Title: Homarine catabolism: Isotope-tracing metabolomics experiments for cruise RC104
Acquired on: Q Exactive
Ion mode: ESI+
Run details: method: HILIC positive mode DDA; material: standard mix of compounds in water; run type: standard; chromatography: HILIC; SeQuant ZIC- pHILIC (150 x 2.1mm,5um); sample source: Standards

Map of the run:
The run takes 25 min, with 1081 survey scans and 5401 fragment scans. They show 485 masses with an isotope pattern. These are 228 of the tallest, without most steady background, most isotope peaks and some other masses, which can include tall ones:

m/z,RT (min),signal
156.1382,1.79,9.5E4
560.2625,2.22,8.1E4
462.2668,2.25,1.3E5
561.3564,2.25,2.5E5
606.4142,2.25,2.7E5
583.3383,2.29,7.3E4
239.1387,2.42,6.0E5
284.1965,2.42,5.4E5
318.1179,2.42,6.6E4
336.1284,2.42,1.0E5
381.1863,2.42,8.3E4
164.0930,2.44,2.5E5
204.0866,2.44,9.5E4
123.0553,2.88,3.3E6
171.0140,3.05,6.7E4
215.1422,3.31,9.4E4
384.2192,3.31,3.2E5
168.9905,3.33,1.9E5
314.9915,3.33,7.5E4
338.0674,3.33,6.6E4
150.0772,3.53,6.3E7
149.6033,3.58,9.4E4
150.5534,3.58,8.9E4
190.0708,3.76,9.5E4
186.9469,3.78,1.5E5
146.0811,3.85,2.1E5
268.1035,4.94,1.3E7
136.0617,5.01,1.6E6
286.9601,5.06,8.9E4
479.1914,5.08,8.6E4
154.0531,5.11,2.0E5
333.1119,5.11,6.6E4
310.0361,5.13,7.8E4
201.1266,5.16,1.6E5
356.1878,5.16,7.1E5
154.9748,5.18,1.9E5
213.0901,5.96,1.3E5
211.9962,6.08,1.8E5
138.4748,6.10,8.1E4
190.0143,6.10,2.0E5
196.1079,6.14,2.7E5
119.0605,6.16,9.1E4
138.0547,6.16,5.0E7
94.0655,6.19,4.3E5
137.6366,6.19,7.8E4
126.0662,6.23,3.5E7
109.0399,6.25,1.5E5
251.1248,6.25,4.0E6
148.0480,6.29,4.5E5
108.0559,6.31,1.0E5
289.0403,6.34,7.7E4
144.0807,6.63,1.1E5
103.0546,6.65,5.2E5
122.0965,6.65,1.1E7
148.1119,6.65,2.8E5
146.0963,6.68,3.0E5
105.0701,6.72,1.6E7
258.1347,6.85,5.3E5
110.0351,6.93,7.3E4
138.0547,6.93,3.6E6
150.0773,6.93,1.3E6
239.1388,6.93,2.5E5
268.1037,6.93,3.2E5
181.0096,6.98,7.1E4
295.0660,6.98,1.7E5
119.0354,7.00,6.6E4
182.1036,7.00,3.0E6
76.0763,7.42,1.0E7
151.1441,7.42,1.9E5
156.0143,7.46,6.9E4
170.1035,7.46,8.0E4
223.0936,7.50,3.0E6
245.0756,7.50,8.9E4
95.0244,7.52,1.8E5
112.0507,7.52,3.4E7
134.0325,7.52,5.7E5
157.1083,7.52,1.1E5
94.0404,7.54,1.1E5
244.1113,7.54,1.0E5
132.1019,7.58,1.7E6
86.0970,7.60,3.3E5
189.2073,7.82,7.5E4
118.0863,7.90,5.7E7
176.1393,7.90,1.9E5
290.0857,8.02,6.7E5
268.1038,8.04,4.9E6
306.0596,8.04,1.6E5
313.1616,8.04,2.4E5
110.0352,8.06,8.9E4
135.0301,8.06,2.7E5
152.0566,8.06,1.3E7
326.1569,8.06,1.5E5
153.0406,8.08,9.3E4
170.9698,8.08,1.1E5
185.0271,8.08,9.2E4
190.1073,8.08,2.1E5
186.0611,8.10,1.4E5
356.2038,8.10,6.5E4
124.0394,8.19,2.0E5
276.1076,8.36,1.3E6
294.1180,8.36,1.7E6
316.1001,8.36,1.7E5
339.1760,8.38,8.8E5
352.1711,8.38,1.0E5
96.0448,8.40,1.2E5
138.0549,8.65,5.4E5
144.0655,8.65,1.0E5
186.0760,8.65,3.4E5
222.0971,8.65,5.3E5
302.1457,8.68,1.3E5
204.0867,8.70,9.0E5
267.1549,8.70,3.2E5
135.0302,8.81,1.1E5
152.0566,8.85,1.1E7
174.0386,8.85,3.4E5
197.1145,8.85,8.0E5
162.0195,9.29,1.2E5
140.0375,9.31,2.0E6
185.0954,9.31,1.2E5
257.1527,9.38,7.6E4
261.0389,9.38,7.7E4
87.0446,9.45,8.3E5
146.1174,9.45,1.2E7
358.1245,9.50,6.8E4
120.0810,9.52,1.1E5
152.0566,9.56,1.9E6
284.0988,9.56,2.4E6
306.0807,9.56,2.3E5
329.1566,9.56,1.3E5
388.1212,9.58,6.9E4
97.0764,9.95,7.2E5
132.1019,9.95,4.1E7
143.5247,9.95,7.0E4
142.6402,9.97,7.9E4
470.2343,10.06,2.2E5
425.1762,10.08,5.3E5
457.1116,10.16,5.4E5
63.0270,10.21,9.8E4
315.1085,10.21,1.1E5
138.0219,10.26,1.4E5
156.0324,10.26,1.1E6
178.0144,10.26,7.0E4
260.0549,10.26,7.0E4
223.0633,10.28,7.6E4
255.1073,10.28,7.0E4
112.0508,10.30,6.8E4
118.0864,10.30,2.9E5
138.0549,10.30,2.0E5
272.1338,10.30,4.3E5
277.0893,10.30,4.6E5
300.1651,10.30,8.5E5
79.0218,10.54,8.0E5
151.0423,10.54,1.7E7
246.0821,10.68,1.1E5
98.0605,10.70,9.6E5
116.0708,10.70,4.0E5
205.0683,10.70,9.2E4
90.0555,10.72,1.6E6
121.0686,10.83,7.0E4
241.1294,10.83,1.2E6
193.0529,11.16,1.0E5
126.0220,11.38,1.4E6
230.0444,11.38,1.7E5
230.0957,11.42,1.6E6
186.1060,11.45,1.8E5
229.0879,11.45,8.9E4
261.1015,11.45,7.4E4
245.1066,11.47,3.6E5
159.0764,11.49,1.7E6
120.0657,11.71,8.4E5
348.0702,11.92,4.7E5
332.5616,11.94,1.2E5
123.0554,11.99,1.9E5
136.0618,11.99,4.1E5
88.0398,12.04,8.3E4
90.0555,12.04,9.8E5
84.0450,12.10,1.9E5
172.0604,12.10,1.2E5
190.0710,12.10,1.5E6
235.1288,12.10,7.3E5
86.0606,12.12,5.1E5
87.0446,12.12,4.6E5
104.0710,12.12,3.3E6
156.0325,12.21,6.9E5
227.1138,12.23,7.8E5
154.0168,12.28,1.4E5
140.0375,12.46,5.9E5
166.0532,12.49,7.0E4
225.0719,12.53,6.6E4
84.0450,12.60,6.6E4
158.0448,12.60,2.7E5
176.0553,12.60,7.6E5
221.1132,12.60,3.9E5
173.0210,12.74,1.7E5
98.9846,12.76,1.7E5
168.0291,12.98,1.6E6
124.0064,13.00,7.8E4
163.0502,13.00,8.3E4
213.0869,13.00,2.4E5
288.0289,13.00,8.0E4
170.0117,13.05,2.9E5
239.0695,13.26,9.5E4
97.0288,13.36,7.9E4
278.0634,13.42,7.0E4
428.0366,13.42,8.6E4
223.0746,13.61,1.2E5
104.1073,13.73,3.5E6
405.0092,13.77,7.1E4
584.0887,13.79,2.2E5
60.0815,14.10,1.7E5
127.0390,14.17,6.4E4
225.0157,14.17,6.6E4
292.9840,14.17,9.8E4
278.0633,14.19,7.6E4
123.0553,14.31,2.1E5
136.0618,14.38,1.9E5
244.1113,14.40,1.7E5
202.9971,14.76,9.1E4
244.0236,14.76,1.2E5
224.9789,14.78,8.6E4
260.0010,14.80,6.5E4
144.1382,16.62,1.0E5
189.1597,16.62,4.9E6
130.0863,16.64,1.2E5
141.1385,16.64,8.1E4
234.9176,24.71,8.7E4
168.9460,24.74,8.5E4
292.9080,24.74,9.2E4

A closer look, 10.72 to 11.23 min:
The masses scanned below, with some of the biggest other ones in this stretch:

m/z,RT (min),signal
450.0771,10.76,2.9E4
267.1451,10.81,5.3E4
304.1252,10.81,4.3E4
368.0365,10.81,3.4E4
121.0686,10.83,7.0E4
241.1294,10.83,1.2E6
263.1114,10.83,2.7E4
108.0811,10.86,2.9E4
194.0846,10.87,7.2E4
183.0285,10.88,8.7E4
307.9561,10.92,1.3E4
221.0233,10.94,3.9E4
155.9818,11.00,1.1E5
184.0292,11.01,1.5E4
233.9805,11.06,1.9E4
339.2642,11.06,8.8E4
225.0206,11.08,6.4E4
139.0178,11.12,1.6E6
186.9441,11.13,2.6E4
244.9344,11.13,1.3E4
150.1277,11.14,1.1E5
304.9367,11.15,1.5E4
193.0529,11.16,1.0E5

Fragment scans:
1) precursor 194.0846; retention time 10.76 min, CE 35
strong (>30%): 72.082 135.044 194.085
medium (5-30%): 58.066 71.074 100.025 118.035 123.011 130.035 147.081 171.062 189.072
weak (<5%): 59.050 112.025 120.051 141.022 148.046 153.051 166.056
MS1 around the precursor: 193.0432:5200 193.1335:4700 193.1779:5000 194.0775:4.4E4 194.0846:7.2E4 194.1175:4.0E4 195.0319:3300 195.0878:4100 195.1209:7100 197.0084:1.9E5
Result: C7H16NO3S+; most likely C7H17NO4S as [M+H-H2O]+. No structure assigned. A better scan would help confirm this. Confidence 0.71. The spectrum may be mixed.
Structure candidates for C7H17NO4S [M+H-H2O]+, most likely first: 3-[2-hydroxypropyl(methyl)amino]propane-1-sulfonic acid, CC(O)CN(C)CCCS(=O)(=O)O (0.32) | not listed (0.68)

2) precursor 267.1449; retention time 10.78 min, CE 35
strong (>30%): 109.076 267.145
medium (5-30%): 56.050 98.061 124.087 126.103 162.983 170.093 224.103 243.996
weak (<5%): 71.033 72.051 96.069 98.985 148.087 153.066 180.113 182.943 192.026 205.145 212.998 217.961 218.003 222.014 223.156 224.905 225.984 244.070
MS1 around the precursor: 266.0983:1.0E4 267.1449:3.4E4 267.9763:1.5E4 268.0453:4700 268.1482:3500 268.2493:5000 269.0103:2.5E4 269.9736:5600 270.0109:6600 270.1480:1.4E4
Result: C12H19N4O3+; most likely C12H18N4O3 as [M+H]+. No structure assigned. Confidence 0.95. Class: Carboxylic acids and derivatives.
Structure candidates for C12H18N4O3 [M+H]+, most likely first: Cn1cncc1CC(NC(=O)CCN1CC1)C(=O)O (in silico) (0.21) | not listed (0.79)

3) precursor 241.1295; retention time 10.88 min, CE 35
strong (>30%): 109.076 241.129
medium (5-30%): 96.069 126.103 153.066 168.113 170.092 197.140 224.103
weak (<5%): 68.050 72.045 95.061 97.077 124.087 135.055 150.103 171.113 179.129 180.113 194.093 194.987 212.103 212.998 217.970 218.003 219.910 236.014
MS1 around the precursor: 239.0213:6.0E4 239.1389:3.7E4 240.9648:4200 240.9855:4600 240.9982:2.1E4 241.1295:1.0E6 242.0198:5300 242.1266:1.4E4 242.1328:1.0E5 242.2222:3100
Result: Putatively Anserine (C10H16N4O3, [M+H]+): Cn1cncc1CC(NC(=O)CCN)C(=O)O. Compound class: Peptidomimetics.

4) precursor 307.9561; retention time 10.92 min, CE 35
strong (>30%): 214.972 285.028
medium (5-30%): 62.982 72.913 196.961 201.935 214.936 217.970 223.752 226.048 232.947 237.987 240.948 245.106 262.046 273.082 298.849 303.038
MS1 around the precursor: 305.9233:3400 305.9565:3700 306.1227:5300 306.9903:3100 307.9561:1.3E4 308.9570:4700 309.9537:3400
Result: Likely inorganic or metal-containing ion. Confidence 0.80.

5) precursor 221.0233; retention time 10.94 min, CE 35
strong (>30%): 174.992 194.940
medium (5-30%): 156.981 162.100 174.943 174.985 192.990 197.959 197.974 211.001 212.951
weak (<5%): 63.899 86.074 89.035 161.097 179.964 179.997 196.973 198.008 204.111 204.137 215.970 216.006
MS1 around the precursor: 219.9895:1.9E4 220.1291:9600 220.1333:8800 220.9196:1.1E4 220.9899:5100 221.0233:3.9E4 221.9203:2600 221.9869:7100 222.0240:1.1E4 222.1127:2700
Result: Likely inorganic or metal-containing ion. Confidence 0.80.

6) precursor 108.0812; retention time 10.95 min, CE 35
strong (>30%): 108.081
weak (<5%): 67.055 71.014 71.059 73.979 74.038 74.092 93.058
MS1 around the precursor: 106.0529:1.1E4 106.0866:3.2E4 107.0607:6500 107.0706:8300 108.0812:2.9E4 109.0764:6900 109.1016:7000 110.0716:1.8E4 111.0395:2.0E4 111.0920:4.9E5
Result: Tentative composition C7H10N+. A better scan would help confirm this.

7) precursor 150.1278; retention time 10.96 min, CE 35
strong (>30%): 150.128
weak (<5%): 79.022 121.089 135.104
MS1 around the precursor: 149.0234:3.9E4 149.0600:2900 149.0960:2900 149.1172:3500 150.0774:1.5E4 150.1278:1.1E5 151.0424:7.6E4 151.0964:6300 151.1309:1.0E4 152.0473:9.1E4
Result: Ion formula C10H16N+; adduct and structure open.

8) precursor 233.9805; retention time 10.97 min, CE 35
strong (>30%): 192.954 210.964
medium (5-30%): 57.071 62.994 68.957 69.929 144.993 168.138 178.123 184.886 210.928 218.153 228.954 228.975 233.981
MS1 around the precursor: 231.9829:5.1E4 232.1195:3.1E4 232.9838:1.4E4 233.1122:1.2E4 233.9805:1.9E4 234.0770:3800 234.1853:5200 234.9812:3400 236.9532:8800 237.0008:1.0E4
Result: Likely inorganic or metal-containing ion. Confidence 0.80.

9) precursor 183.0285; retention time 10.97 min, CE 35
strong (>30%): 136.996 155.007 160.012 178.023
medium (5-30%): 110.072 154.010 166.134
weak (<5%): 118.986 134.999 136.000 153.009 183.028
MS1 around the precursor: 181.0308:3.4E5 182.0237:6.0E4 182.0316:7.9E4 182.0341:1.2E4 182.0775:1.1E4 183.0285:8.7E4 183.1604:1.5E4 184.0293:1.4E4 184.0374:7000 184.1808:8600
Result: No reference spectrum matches. Formula: undetermined.

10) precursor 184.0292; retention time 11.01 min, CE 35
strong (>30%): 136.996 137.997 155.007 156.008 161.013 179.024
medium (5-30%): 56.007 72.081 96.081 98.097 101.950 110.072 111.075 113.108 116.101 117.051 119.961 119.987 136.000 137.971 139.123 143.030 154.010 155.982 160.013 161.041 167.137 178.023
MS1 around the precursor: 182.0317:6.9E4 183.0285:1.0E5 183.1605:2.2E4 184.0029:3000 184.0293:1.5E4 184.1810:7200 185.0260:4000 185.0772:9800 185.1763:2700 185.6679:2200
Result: Likely iron adduct ion: FeC6H12N2O+. A better scan would help confirm this. Confidence 0.78.

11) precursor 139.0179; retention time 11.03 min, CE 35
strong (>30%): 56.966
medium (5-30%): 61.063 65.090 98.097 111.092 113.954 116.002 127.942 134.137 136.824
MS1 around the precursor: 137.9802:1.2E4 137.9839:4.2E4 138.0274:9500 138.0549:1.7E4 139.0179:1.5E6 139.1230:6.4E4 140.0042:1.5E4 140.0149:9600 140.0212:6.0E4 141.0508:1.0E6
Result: Likely inorganic or metal-containing ion. Confidence 0.80.

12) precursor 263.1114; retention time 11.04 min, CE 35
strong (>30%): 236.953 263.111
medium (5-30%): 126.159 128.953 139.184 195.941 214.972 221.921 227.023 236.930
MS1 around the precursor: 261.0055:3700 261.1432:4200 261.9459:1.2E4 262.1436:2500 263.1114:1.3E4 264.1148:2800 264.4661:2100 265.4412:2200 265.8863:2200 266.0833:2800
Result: Elutes with scan 3, and the two masses fit one molecule, C10H16N4O3, as [M+H]+ there and [M+Na]+ here. The ion is then C10H16N4NaO3+.

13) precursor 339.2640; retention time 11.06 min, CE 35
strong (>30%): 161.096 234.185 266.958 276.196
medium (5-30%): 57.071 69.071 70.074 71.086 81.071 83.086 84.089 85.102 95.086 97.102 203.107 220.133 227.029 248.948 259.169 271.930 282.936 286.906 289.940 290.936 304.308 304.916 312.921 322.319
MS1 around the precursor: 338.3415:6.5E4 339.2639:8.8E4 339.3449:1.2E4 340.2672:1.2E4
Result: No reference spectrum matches. Formula: undetermined. Low-mass fragments fit 161.096 C11H13O+, 97.102 C7H13+, 95.086 C7H11+, 85.102 C6H13+, 83.086 C6H11+.

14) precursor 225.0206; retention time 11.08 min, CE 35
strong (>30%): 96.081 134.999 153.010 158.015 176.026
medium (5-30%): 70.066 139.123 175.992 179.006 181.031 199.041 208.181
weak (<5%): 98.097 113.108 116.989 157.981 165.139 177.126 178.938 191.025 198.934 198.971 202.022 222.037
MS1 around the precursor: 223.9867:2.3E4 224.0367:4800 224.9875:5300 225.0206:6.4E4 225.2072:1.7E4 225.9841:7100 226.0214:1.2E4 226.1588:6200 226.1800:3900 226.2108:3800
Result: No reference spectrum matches. Formula: undetermined. Precursor loses CO2 to 181.031.

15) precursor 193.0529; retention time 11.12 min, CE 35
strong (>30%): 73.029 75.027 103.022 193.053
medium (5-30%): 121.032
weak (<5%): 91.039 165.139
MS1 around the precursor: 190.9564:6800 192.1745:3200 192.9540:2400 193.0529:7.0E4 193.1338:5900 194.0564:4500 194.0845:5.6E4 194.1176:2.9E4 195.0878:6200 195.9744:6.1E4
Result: C7H13O4S+; most likely C7H13O4S as [M]+. No structure assigned. Confidence 0.87. Class: Carboxylic acids and derivatives.
Structure candidates for C7H13O4S [M]+, most likely first: C[S+](C)CC(=O)OCCC(=O)O (in silico) (0.20) | not listed (0.80)

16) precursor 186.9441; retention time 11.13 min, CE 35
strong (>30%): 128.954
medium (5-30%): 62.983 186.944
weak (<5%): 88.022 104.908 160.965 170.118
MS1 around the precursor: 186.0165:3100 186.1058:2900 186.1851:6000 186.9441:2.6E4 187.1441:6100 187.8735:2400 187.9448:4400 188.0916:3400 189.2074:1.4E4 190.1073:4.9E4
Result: Likely inorganic or metal-containing ion. Confidence 0.80.

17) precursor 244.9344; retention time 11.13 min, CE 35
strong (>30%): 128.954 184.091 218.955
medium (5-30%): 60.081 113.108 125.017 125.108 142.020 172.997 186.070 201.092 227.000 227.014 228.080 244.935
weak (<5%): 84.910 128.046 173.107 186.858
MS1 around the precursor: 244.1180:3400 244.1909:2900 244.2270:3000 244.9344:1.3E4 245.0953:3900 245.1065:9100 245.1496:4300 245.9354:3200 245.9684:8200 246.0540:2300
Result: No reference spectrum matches. Formula: undetermined. The spectrum may be mixed.

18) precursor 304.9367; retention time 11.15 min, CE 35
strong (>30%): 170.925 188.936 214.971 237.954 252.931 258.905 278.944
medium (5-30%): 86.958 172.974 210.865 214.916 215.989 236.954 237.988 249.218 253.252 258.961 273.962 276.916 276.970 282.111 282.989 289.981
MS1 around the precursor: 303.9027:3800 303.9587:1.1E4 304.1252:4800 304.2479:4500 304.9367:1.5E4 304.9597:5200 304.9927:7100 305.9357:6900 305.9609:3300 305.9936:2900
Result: Likely inorganic or metal-containing ion. Confidence 0.80.

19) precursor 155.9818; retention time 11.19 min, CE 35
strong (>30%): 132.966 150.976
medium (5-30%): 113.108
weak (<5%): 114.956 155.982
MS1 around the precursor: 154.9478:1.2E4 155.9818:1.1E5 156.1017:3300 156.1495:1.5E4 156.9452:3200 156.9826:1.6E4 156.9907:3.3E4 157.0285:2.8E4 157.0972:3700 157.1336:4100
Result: Likely inorganic or metal-containing ion. Confidence 0.80.

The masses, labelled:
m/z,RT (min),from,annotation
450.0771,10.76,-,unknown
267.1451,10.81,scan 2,probably C12H18N4O3 [M+H]+
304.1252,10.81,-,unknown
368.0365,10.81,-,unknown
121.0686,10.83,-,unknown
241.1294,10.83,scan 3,"putatively Anserine, C10H16N4O3 [M+H]+"
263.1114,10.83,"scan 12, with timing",probably [M+Na]+ of the molecule that gives 241.1294 (putatively Anserine)
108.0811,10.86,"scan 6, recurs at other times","tentatively C7H10N+ (perhaps background, or a peak's tail)"
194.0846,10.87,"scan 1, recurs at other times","probably C7H17NO4S [M+H-H2O]+ (the spectrum may be mixed) (perhaps background, or a peak's tail)"
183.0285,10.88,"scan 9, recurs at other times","unknown (perhaps background, or a peak's tail)"
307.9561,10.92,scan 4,probably an inorganic or metal-containing ion
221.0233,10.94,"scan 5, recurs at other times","probably an inorganic or metal-containing ion (perhaps background, or a peak's tail)"
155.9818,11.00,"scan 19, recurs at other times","probably an inorganic or metal-containing ion (perhaps background, or a peak's tail)"
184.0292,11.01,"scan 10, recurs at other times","probably an iron adduct ion (perhaps background, or a peak's tail)"
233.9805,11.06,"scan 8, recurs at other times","probably an inorganic or metal-containing ion (perhaps background, or a peak's tail)"
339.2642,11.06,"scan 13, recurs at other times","unknown (perhaps background, or a peak's tail)"
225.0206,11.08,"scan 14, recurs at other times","unknown (perhaps background, or a peak's tail)"
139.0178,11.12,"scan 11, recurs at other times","probably an inorganic or metal-containing ion (perhaps background, or a peak's tail)"
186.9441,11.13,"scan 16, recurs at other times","probably an inorganic or metal-containing ion (perhaps background, or a peak's tail)"
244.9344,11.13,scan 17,unknown
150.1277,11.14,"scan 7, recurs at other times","probably C10H16N+ (perhaps background, or a peak's tail)"
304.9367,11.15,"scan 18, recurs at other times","probably an inorganic or metal-containing ion (perhaps background, or a peak's tail)"
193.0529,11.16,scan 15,probably C7H13O4S [M]+

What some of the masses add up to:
- At 10.83 min, 2 masses probably come from one molecule, putatively Anserine (C10H16N4O3): 241.1294 [M+H]+ and 263.1114 [M+Na]+.